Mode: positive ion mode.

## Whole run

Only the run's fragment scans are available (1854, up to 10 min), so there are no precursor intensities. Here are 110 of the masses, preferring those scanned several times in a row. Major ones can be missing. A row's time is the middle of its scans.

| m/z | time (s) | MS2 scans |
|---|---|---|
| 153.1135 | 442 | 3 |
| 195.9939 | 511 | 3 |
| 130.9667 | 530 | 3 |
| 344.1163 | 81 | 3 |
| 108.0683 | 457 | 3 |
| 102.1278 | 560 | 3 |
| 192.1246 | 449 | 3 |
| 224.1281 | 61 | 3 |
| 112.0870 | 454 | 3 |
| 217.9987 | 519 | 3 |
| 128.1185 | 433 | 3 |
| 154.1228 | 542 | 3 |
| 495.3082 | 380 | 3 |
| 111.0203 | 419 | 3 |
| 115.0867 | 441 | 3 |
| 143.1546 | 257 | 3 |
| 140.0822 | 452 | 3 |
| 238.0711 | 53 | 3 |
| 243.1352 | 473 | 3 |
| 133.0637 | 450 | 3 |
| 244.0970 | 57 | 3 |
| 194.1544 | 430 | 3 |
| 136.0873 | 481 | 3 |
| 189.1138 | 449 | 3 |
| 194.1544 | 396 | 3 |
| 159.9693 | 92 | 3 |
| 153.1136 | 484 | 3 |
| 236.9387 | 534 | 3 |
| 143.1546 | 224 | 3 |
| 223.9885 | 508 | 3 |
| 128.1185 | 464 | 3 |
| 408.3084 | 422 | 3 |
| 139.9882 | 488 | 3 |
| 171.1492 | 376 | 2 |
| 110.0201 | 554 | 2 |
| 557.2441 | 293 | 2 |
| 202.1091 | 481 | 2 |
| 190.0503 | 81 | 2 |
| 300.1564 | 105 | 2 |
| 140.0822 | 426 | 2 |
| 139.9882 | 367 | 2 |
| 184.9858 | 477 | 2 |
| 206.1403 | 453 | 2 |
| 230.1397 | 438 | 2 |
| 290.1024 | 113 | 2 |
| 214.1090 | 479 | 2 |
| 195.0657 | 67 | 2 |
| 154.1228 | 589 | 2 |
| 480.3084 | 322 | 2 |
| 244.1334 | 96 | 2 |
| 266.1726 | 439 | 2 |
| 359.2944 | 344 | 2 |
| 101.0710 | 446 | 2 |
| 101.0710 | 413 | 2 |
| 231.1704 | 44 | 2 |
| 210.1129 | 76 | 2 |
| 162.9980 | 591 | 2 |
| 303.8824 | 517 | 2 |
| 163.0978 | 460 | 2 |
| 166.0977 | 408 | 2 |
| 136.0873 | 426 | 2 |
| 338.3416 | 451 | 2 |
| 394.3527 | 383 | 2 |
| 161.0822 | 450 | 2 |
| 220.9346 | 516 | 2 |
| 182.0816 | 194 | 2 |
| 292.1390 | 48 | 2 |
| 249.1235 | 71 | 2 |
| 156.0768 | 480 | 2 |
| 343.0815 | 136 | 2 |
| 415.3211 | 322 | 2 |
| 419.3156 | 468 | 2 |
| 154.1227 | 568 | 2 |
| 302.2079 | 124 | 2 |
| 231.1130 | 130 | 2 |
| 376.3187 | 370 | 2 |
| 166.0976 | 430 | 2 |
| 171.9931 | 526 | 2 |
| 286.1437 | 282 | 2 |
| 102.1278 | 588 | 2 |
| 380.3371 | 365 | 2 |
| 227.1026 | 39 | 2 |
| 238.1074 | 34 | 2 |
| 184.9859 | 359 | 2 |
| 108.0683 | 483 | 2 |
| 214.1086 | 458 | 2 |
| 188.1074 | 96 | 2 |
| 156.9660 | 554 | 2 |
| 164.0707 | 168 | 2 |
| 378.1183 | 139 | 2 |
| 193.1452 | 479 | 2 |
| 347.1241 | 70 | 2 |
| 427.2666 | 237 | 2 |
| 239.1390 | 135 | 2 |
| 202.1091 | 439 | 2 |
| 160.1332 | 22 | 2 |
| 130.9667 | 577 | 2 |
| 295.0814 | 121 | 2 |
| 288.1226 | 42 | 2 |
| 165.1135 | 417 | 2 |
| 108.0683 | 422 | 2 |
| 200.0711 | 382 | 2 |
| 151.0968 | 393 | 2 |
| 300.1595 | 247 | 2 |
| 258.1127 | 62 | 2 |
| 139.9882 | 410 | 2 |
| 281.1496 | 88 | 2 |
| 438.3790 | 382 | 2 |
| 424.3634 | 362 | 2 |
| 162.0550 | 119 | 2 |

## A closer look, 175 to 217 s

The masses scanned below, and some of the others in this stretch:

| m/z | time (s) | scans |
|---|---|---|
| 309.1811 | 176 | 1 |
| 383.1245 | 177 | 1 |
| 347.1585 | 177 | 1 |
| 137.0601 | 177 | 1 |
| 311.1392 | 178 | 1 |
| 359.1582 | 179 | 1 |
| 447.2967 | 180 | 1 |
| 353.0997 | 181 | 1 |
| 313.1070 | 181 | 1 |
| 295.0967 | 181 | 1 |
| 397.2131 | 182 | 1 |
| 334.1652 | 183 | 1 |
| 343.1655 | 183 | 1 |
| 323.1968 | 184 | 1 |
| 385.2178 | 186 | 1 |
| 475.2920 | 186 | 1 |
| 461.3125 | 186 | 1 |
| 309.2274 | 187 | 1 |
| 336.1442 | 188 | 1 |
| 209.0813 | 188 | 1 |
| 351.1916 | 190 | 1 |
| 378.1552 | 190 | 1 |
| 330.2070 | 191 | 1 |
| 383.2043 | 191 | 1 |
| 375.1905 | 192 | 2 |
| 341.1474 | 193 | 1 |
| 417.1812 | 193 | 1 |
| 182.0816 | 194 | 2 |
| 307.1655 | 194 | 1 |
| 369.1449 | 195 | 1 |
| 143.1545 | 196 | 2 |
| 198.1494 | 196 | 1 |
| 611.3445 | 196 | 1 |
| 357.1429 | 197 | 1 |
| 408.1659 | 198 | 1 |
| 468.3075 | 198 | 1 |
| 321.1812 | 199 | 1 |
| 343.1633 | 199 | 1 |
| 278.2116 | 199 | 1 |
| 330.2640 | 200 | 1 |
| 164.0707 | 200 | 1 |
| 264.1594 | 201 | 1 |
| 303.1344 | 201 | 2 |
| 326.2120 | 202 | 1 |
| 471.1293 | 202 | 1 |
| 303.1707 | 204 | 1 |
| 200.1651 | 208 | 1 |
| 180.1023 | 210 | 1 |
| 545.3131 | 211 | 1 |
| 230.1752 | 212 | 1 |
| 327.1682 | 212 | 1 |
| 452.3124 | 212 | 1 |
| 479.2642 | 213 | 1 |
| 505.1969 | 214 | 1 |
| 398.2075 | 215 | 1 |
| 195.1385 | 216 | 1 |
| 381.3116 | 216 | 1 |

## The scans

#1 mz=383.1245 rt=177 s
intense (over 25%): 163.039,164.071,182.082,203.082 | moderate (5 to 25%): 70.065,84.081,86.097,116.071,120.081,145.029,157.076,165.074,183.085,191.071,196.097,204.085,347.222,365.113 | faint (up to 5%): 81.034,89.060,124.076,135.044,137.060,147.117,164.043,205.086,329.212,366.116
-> Ion C20H19N2O6+, likely [M+H]+ of C20H18N2O6; structure open.
Peaks: 365.113 = C20H17N2O5+ loss of H2O; 203.082 = C11H11N2O2+ loss of C9H8O4; 196.097 = C10H14NO3+ loss of C10H5NO3; 191.071 = C11H11O3+ loss of C9H8N2O3; 182.082 = C9H12NO3+; 164.071 = C9H10NO2+; 163.039 = C9H7O3+; 157.076 = C10H9N2+; 145.029 = C9H5O2+; 137.060 = C8H9O2+; 124.076 = C7H10NO+; 120.081 = C8H10N+; 116.071 = C5H10NO2+; 89.060 = C4H9O2+; 84.081 = C5H10N+; 70.065 = C4H8N+

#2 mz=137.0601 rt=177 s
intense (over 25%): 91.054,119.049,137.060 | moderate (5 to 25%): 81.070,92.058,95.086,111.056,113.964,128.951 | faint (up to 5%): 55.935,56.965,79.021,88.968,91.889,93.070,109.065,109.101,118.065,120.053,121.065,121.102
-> [M+H]+ of C8H8O2; best candidate, uncertain: Phenylacetic acid, O=C(O)Cc1ccccc1.
Candidates for C8H8O2 [M+H]+, with the chance of each: 0.67 Phenylacetic acid, O=C(O)Cc1ccccc1; 0.05 2'-Hydroxyacetophenone, CC(=O)c1ccccc1O; 0.04 3,4-Dihydroxystyrene, C=Cc1ccc(O)c(O)c1; 0.24 not listed
Peaks: 137.060 = C8H9O2+ precursor; 119.049 = C8H7O+ loss of H2O; 91.054 = C7H7+ loss of CH2O2; 81.070 = C6H9+ loss of C2O2

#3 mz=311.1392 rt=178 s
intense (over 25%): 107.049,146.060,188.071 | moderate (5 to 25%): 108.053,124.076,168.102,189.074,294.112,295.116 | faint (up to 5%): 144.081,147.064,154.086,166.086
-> Ion C18H19N2O3+, likely [M+H]+ of C18H18N2O3; structure open.
Peaks: 294.112 = C18H16NO3+ loss of NH3; 188.071 = C11H10NO2+ loss of C7H9NO; 168.102 = C9H14NO2+ loss of C9H5NO; 154.086 = C8H12NO2+ loss of C10H7NO; 146.060 = C9H8NO+ loss of C9H11NO2; 124.076 = C7H10NO+ loss of C11H9NO2; 107.049 = C7H7O+

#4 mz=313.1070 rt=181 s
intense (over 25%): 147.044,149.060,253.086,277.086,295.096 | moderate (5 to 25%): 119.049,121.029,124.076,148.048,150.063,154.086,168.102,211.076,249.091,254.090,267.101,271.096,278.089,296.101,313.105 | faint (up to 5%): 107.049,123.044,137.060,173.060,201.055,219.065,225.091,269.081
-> Ion formula C18H17O5+; adduct and structure open.
Peaks: 313.105 = C18H17O5+ precursor; 295.096 = C18H15O4+ loss of H2O; 277.086 = C18H13O3+ loss of 2 H2O; 271.096 = C16H15O4+ loss of C2H2O; 269.081 = C16H13O4+ loss of C2H4O; 267.101 = C17H15O3+ loss of CH2O2; 253.086 = C16H13O3+ loss of C2H4O2; 249.091 = C17H13O2+ loss of CH2O2 + H2O; 219.065 = C12H11O4+ loss of C6H6O; 211.076 = C14H11O2+ loss of C4H6O3; 173.060 = C11H9O2+ loss of C7H8O3; 149.060 = C9H9O2+ loss of C9H8O3; 147.044 = C9H7O2+ loss of C9H10O3; 123.044 = C7H7O2+ loss of C11H10O3; 121.029 = C7H5O2+ loss of C11H12O3; 119.049 = C8H7O+ loss of C10H10O4

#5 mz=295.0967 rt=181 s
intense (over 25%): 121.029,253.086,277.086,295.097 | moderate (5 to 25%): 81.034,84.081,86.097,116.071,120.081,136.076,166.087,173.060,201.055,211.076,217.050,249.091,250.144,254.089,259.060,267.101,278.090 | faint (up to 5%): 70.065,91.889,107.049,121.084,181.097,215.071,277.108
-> Ion formula C18H15O4+; adduct and structure open.
Peaks: 295.097 = C18H15O4+ precursor; 277.086 = C18H13O3+ loss of H2O; 267.101 = C17H15O3+ loss of CO; 253.086 = C16H13O3+ loss of C2H2O; 249.091 = C17H13O2+ loss of CH2O2; 217.050 = C12H9O4+ loss of C6H6; 215.071 = C13H11O3+ loss of C5H4O; 211.076 = C14H11O2+ loss of C4H4O2; 201.055 = C12H9O3+ loss of C6H6O; 173.060 = C11H9O2+ loss of C7H6O2; 121.029 = C7H5O2+ loss of C11H10O2; 107.049 = C7H7O+ loss of C11H8O3; 81.034 = C5H5O+

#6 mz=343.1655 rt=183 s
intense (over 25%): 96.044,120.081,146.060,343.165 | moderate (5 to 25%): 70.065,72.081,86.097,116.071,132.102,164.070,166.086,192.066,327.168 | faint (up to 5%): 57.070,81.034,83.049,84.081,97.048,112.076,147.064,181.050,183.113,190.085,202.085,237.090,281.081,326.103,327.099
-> Ion C19H23N2O4+, likely [M+H]+ of C19H22N2O4; structure open. Class: Carboxylic acids and derivatives.
Peaks: 343.165 = C19H23N2O4+ precursor; 192.066 = C10H10NO3+ loss of C9H13NO; 183.113 = C9H15N2O2+ loss of C10H8O2; 166.086 = C9H12NO2+ loss of C10H11NO2; 164.070 = C9H10NO2+ loss of C10H13NO2; 146.060 = C9H8NO+ loss of C10H15NO3; 132.102 = C6H14NO2+; 120.081 = C8H10N+; 116.071 = C5H10NO2+; 112.076 = C6H10NO+; 96.044 = C5H6NO+; 86.097 = C5H12N+; 81.034 = C5H5O+; 72.081 = C4H10N+; 70.065 = C4H8N+

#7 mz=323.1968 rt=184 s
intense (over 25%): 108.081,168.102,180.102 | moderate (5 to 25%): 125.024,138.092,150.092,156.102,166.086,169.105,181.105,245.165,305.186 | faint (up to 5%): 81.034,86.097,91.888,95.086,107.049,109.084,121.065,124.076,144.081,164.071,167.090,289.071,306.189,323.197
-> Ion formula probably C17H27N2O4+.
Peaks: 323.197 = C17H27N2O4+ precursor; 305.186 = C17H25N2O3+ loss of H2O; 245.165 = C15H21N2O+ loss of C2H6O3; 180.102 = C10H14NO2+ loss of C7H13NO2; 168.102 = C9H14NO2+ loss of C8H13NO2; 166.086 = C9H12NO2+ loss of C8H15NO2; 156.102 = C8H14NO2+ loss of C9H13NO2; 150.092 = C9H12NO+ loss of C8H15NO3; 138.092 = C8H12NO+ loss of C9H15NO3; 125.024 = C6H5O3+ loss of C11H22N2O; 108.081 = C7H10N+; 95.086 = C7H11+

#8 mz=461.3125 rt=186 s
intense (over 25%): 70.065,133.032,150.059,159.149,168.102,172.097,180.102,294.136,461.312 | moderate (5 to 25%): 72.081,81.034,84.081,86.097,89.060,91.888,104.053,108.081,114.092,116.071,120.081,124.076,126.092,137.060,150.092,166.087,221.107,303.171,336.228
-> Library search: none. Formula: undetermined. Low-mass fragments fit 172.097 C8H14NO3+, 166.087 C9H12NO2+, 159.149 C8H19N2O+, 150.092 C9H12NO+, 137.060 C8H9O2+, 126.092 C7H12NO+, 124.076 C7H10NO+, 120.081 C8H10N+, 116.071 C5H10NO2+, 114.092 C6H12NO+, 108.081 C7H10N+, 89.060 C4H9O2+, 86.097 C5H12N+, 84.081 C5H10N+, 81.034 C5H5O+, 72.081 C4H10N+, 70.065 C4H8N+. Possible markers: 120.081 (phenylalanine immonium), 89.060 (polyethylene glycol unit), 86.097 (leucine or isoleucine immonium).

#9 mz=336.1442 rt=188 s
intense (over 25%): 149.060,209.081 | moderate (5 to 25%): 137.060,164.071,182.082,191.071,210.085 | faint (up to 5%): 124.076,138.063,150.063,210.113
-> Ion formula C17H22NO6+; adduct and structure open. A better scan would help confirm this.
Peaks: 209.081 = C11H13O4+ loss of C6H9NO2; 191.071 = C11H11O3+ loss of C6H11NO3; 182.082 = C9H12NO3+ loss of C8H10O3; 164.071 = C9H10NO2+ loss of C8H12O4; 149.060 = C9H9O2+ loss of C8H13NO4; 137.060 = C8H9O2+ loss of C9H13NO4

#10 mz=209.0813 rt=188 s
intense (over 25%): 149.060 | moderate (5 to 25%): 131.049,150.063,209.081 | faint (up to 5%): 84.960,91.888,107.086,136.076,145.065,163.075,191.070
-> Formula only (level 4): ion C11H13O4+; adduct uncertain.
Peaks: 209.081 = C11H13O4+ precursor; 191.070 = C11H11O3+ loss of H2O; 149.060 = C9H9O2+ loss of C2H4O2; 131.049 = C9H7O+ loss of C2H6O3

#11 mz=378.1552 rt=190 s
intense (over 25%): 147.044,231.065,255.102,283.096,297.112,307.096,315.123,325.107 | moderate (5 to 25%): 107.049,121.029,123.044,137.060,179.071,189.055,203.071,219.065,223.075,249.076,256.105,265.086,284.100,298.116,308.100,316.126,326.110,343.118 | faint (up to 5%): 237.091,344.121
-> Ion C19H24NO7+, likely [M+NH4]+ of C19H20O7; structure open.
Peaks: 343.118 = C19H19O6+ loss of H2O + NH3; 325.107 = C19H17O5+ loss of 2 H2O + NH3; 315.123 = C18H19O5+ loss of CH5NO2; 307.096 = C19H15O4+; 297.112 = C18H17O4+; 283.096 = C17H15O4+; 265.086 = C17H13O3+; 255.102 = C16H15O3+ loss of C3H9NO4; 249.076 = C13H13O5+ loss of C6H11NO2; 237.091 = C16H13O2+; 231.065 = C13H11O4+ loss of C6H13NO3; 219.065 = C12H11O4+ loss of C7H13NO3; 203.071 = C12H11O3+ loss of C7H13NO4; 189.055 = C11H9O3+ loss of C8H15NO4; 179.071 = C10H11O3+ loss of C9H13NO4; 147.044 = C9H7O2+; 137.060 = C8H9O2+; 123.044 = C7H7O2+; 121.029 = C7H5O2+; 107.049 = C7H7O+

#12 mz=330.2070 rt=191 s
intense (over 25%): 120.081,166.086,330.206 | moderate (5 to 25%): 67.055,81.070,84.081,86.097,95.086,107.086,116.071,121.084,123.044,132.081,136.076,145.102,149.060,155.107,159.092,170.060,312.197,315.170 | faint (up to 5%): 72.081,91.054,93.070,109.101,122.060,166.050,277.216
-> Likely the lipid FA 11:2 amide of phenylalanine (C20H27NO3, [M+H]+).
Peaks: 330.206 = C20H28NO3+ precursor; 312.197 = C20H26NO2+ loss of H2O; 170.060 = C11H8NO+ loss of C9H20O2; 166.086 = C9H12NO2+ loss of C11H16O; 166.050 = C8H8NO3+ loss of C12H20; 155.107 = C9H15O2+ loss of C11H13NO; 149.060 = C9H9O2+ loss of C11H19NO; 145.102 = C11H13+ loss of C9H15NO3; 136.076 = C8H10NO+ loss of C12H18O2; 132.081 = C9H10N+ loss of C11H18O3; 123.044 = C7H7O2+; 122.060 = C7H8NO+; 120.081 = C8H10N+; 116.071 = C5H10NO2+; 109.101 = C8H13+; 107.086 = C8H11+; 95.086 = C7H11+; 93.070 = C7H9+; 91.054 = C7H7+; 86.097 = C5H12N+; 84.081 = C5H10N+; 81.070 = C6H9+; 72.081 = C4H10N+; 67.055 = C5H7+

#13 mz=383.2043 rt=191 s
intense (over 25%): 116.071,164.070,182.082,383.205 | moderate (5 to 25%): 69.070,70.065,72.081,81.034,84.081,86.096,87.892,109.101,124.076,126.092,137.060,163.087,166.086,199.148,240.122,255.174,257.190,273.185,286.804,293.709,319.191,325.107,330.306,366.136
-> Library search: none. Formula: undetermined. Low-mass fragments fit 137.060 C8H9O2+, 126.092 C7H12NO+, 124.076 C7H10NO+, 116.071 C5H10NO2+, 109.101 C8H13+, 86.096 C5H12N+, 84.081 C5H10N+, 81.034 C5H5O+, 72.081 C4H10N+, 70.065 C4H8N+, 69.070 C5H9+. Possible markers: 84.081 (lysine or pipecolate immonium), 70.065 (proline immonium).

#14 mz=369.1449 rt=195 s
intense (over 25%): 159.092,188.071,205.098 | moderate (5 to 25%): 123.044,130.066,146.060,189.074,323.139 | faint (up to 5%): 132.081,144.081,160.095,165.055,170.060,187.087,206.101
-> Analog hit: a known compound | O=C(CCc1ccccc1)NC(Cc1c[nH]c2ccccc12)C(=O)O | [M+H]+ | delta +31.9898 | +O2. Ion C20H21N2O5+, neutral C20H20N2O5. Probably two more oxygens; the site is not known. The link is tentative.
Peaks: 323.139 = C19H19N2O3+ loss of CH2O2; 205.098 = C11H13N2O2+ loss of C9H8O3; 188.071 = C11H10NO2+ loss of C9H11NO3; 187.087 = C11H11N2O+ loss of C9H10O4; 170.060 = C11H8NO+ loss of C9H13NO4; 165.055 = C9H9O3+; 159.092 = C10H11N2+; 146.060 = C9H8NO+; 144.081 = C10H10N+; 132.081 = C9H10N+; 130.066 = C9H8N+; 123.044 = C7H7O2+

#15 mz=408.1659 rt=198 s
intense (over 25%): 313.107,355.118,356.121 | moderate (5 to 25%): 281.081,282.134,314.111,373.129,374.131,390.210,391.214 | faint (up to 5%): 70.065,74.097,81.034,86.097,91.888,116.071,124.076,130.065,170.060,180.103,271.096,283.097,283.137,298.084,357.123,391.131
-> Ion C20H26NO8+, likely [M+NH4]+ of C20H22O8; structure open.
Candidates for C20H22O8 [M+NH4]+, with the chance of each: 0.16 COc1cc(CCC(=O)O)cc(-c2cc(CCC(=O)O)cc(OC)c2O)c1O; 0.84 not listed
Peaks: 373.129 = C20H21O7+ loss of H2O + NH3; 355.118 = C20H19O6+ loss of 2 H2O + NH3; 313.107 = C18H17O5+; 282.134 = C14H20NO5+ loss of C6H6O3; 281.081 = C17H13O4+

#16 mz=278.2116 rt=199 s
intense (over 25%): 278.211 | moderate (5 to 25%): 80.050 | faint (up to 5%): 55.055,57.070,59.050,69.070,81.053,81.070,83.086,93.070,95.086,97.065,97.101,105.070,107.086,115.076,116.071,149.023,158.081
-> Tentatively 12-pyridin-1-ium-1-yldodecanoic acid, O=C(O)CCCCCCCCCCC[n+]1ccccc1 or a related isomer (C17H28NO2, [M]+).
Peaks: 278.211 = C17H28NO2+ precursor; 116.071 = C5H10NO2+ loss of C12H18; 115.076 = C6H11O2+ loss of C11H17N; 97.101 = C7H13+ loss of C10H15NO2; 93.070 = C7H9+ loss of C10H19NO2; 83.086 = C6H11+ loss of C11H17NO2; 80.050 = C5H6N+ loss of C12H22O2; 69.070 = C5H9+; 59.050 = C3H7O+; 57.070 = C4H9+; 55.055 = C4H7+

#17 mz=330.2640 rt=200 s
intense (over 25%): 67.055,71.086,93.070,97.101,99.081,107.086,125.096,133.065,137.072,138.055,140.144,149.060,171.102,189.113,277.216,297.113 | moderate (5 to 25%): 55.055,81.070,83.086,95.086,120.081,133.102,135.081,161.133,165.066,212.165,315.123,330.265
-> Ion formula C18H36NO4+; adduct and structure open.
Peaks: 330.265 = C18H36NO4+ precursor; 277.216 = C18H29O2+ loss of 2 H2O + NH3; 212.165 = C12H22NO2+ loss of C6H14O2; 189.113 = C9H17O4+ loss of C9H19N; 171.102 = C9H15O3+ loss of C9H21NO; 161.133 = C12H17+; 149.060 = C9H9O2+; 135.081 = C9H11O+; 133.102 = C10H13+; 133.065 = C9H9O+; 125.096 = C8H13O+; 107.086 = C8H11+; 99.081 = C6H11O+; 97.101 = C7H13+; 95.086 = C7H11+; 93.070 = C7H9+; 83.086 = C6H11+; 81.070 = C6H9+; 71.086 = C5H11+; 67.055 = C5H7+; 55.055 = C4H7+

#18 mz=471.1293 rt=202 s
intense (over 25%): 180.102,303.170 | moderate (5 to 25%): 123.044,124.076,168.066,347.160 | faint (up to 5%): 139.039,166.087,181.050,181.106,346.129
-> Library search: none. Formula: undetermined. Low-mass fragments fit 168.066 C8H10NO3+, 124.076 C7H10NO+, 123.044 C7H7O2+.

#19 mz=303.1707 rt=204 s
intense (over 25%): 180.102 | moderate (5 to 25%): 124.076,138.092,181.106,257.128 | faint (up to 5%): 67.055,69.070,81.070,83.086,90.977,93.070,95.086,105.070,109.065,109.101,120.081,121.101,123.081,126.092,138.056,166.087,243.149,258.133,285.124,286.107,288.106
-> Ion formula probably C17H23N2O3+.
Peaks: 257.128 = C15H17N2O2+ loss of C2H6O; 180.102 = C10H14NO2+ loss of C7H9NO; 138.092 = C8H12NO+ loss of C9H11NO2; 126.092 = C7H12NO+ loss of C10H11NO2; 124.076 = C7H10NO+ loss of C10H13NO2; 109.101 = C8H13+ loss of C9H10N2O3; 81.070 = C6H9+

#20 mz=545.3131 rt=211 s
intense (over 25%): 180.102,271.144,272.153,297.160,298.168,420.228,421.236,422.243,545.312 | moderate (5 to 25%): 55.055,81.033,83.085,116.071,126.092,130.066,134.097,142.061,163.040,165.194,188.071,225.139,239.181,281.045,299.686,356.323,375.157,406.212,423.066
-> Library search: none. Formula: undetermined. Low-mass fragments fit 142.061 C5H8N3O2+, 134.097 C9H12N+, 130.066 C9H8N+, 126.092 C7H12NO+, 116.071 C5H10NO2+, 83.085 C6H11+, 81.033 C5H5O+, 55.055 C4H7+.

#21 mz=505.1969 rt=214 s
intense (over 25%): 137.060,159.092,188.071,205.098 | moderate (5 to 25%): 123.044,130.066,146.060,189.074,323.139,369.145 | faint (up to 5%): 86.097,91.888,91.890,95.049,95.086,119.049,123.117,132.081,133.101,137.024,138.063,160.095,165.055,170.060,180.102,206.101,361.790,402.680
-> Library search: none. Ranked ion formulas (unconfirmed): C28H29N2O7+, score 0.50. Low-mass fragments fit 159.092 C10H11N2+, 137.060 C8H9O2+, 130.066 C9H8N+, 123.044 C7H7O2+. Possible markers: 159.092 (tryptophan immonium).

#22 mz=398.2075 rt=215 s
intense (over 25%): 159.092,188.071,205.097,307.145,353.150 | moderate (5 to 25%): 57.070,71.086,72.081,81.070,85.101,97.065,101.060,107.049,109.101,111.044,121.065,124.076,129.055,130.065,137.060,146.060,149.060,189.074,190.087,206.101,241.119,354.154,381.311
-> Ion formula probably C22H28N3O4+.
Peaks: 353.150 = C20H21N2O4+ loss of C2H7N; 307.145 = C19H19N2O2+ loss of C3H9NO2; 241.119 = C11H17N2O4+ loss of C11H11N; 205.097 = C11H13N2O2+ loss of C11H15NO2; 190.087 = C11H12NO2+; 188.071 = C11H10NO2+; 159.092 = C10H11N2+; 149.060 = C9H9O2+; 146.060 = C9H8NO+; 137.060 = C8H9O2+; 130.065 = C9H8N+; 129.055 = C6H9O3+; 124.076 = C7H10NO+; 121.065 = C8H9O+; 111.044 = C6H7O2+; 109.101 = C8H13+; 107.049 = C7H7O+; 101.060 = C5H9O2+; 97.065 = C6H9O+; 85.101 = C6H13+; 81.070 = C6H9+; 72.081 = C4H10N+; 71.086 = C5H11+; 57.070 = C4H9+

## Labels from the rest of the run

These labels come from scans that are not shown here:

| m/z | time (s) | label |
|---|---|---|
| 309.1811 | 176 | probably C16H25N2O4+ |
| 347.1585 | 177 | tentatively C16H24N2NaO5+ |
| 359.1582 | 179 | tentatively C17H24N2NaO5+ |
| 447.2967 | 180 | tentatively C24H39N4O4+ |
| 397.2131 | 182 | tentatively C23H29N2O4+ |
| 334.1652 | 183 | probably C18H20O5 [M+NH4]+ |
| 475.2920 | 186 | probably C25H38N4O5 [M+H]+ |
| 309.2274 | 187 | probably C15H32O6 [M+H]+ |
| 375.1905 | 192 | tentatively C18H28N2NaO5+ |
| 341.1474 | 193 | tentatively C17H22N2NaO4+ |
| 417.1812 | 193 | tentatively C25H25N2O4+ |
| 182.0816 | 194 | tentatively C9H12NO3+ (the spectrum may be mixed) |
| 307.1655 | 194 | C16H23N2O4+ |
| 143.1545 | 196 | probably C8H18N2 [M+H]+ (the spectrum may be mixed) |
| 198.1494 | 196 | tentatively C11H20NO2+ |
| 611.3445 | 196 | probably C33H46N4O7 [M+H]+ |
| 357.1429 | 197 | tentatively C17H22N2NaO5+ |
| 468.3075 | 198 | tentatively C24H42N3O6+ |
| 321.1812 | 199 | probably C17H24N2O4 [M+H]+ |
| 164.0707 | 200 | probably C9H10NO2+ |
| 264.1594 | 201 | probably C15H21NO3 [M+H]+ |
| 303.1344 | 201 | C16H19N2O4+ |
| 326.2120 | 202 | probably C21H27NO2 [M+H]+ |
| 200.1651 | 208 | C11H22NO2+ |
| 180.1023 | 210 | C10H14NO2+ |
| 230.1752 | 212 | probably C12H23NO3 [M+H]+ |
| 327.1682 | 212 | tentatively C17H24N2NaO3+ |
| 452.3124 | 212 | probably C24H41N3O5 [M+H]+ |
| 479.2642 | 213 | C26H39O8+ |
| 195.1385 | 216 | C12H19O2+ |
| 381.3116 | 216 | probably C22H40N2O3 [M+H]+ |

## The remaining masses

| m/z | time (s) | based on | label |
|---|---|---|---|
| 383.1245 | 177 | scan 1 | probably C20H18N2O6 [M+H]+ |
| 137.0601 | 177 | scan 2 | tentatively Phenylacetic acid, C8H8O2 [M+H]+ |
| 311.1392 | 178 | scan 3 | probably C18H18N2O3 [M+H]+ |
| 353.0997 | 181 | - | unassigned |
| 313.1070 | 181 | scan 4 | C18H17O5+ |
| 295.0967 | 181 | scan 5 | C18H15O4+ |
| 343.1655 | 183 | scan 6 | probably C19H22N2O4 [M+H]+ |
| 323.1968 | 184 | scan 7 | tentatively C17H27N2O4+ |
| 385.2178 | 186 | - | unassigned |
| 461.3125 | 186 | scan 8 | unassigned |
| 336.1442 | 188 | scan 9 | probably C17H22NO6+ |
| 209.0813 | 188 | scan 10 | C11H13O4+ |
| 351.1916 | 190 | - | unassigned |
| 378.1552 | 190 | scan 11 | probably C19H20O7 [M+NH4]+ |
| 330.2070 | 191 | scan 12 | likely FA 11:2 amide of phenylalanine, C20H27NO3 [M+H]+ |
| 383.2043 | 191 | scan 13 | unassigned |
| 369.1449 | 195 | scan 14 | probably C20H20N2O5 [M+H]+ |
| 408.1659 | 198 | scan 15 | probably C20H22O8 [M+NH4]+ |
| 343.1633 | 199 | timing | probably [M+Na]+ of the molecule that gives 321.1812 (C17H24N2O4) |
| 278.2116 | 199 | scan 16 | tentatively 12-pyridin-1-ium-1-yldodecanoic acid or an isomer, C17H28NO2 [M]+ |
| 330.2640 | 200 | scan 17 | C18H36NO4+ |
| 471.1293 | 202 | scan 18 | unassigned |
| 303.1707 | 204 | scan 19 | tentatively C17H23N2O3+ |
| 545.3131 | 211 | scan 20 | unassigned |
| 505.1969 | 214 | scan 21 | unassigned |
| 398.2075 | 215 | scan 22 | tentatively C22H28N3O4+ |

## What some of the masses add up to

- At 199 s, 2 masses probably come from one molecule, C17H24N2O4: 321.1812 [M+H]+ and 343.1633 [M+Na]+.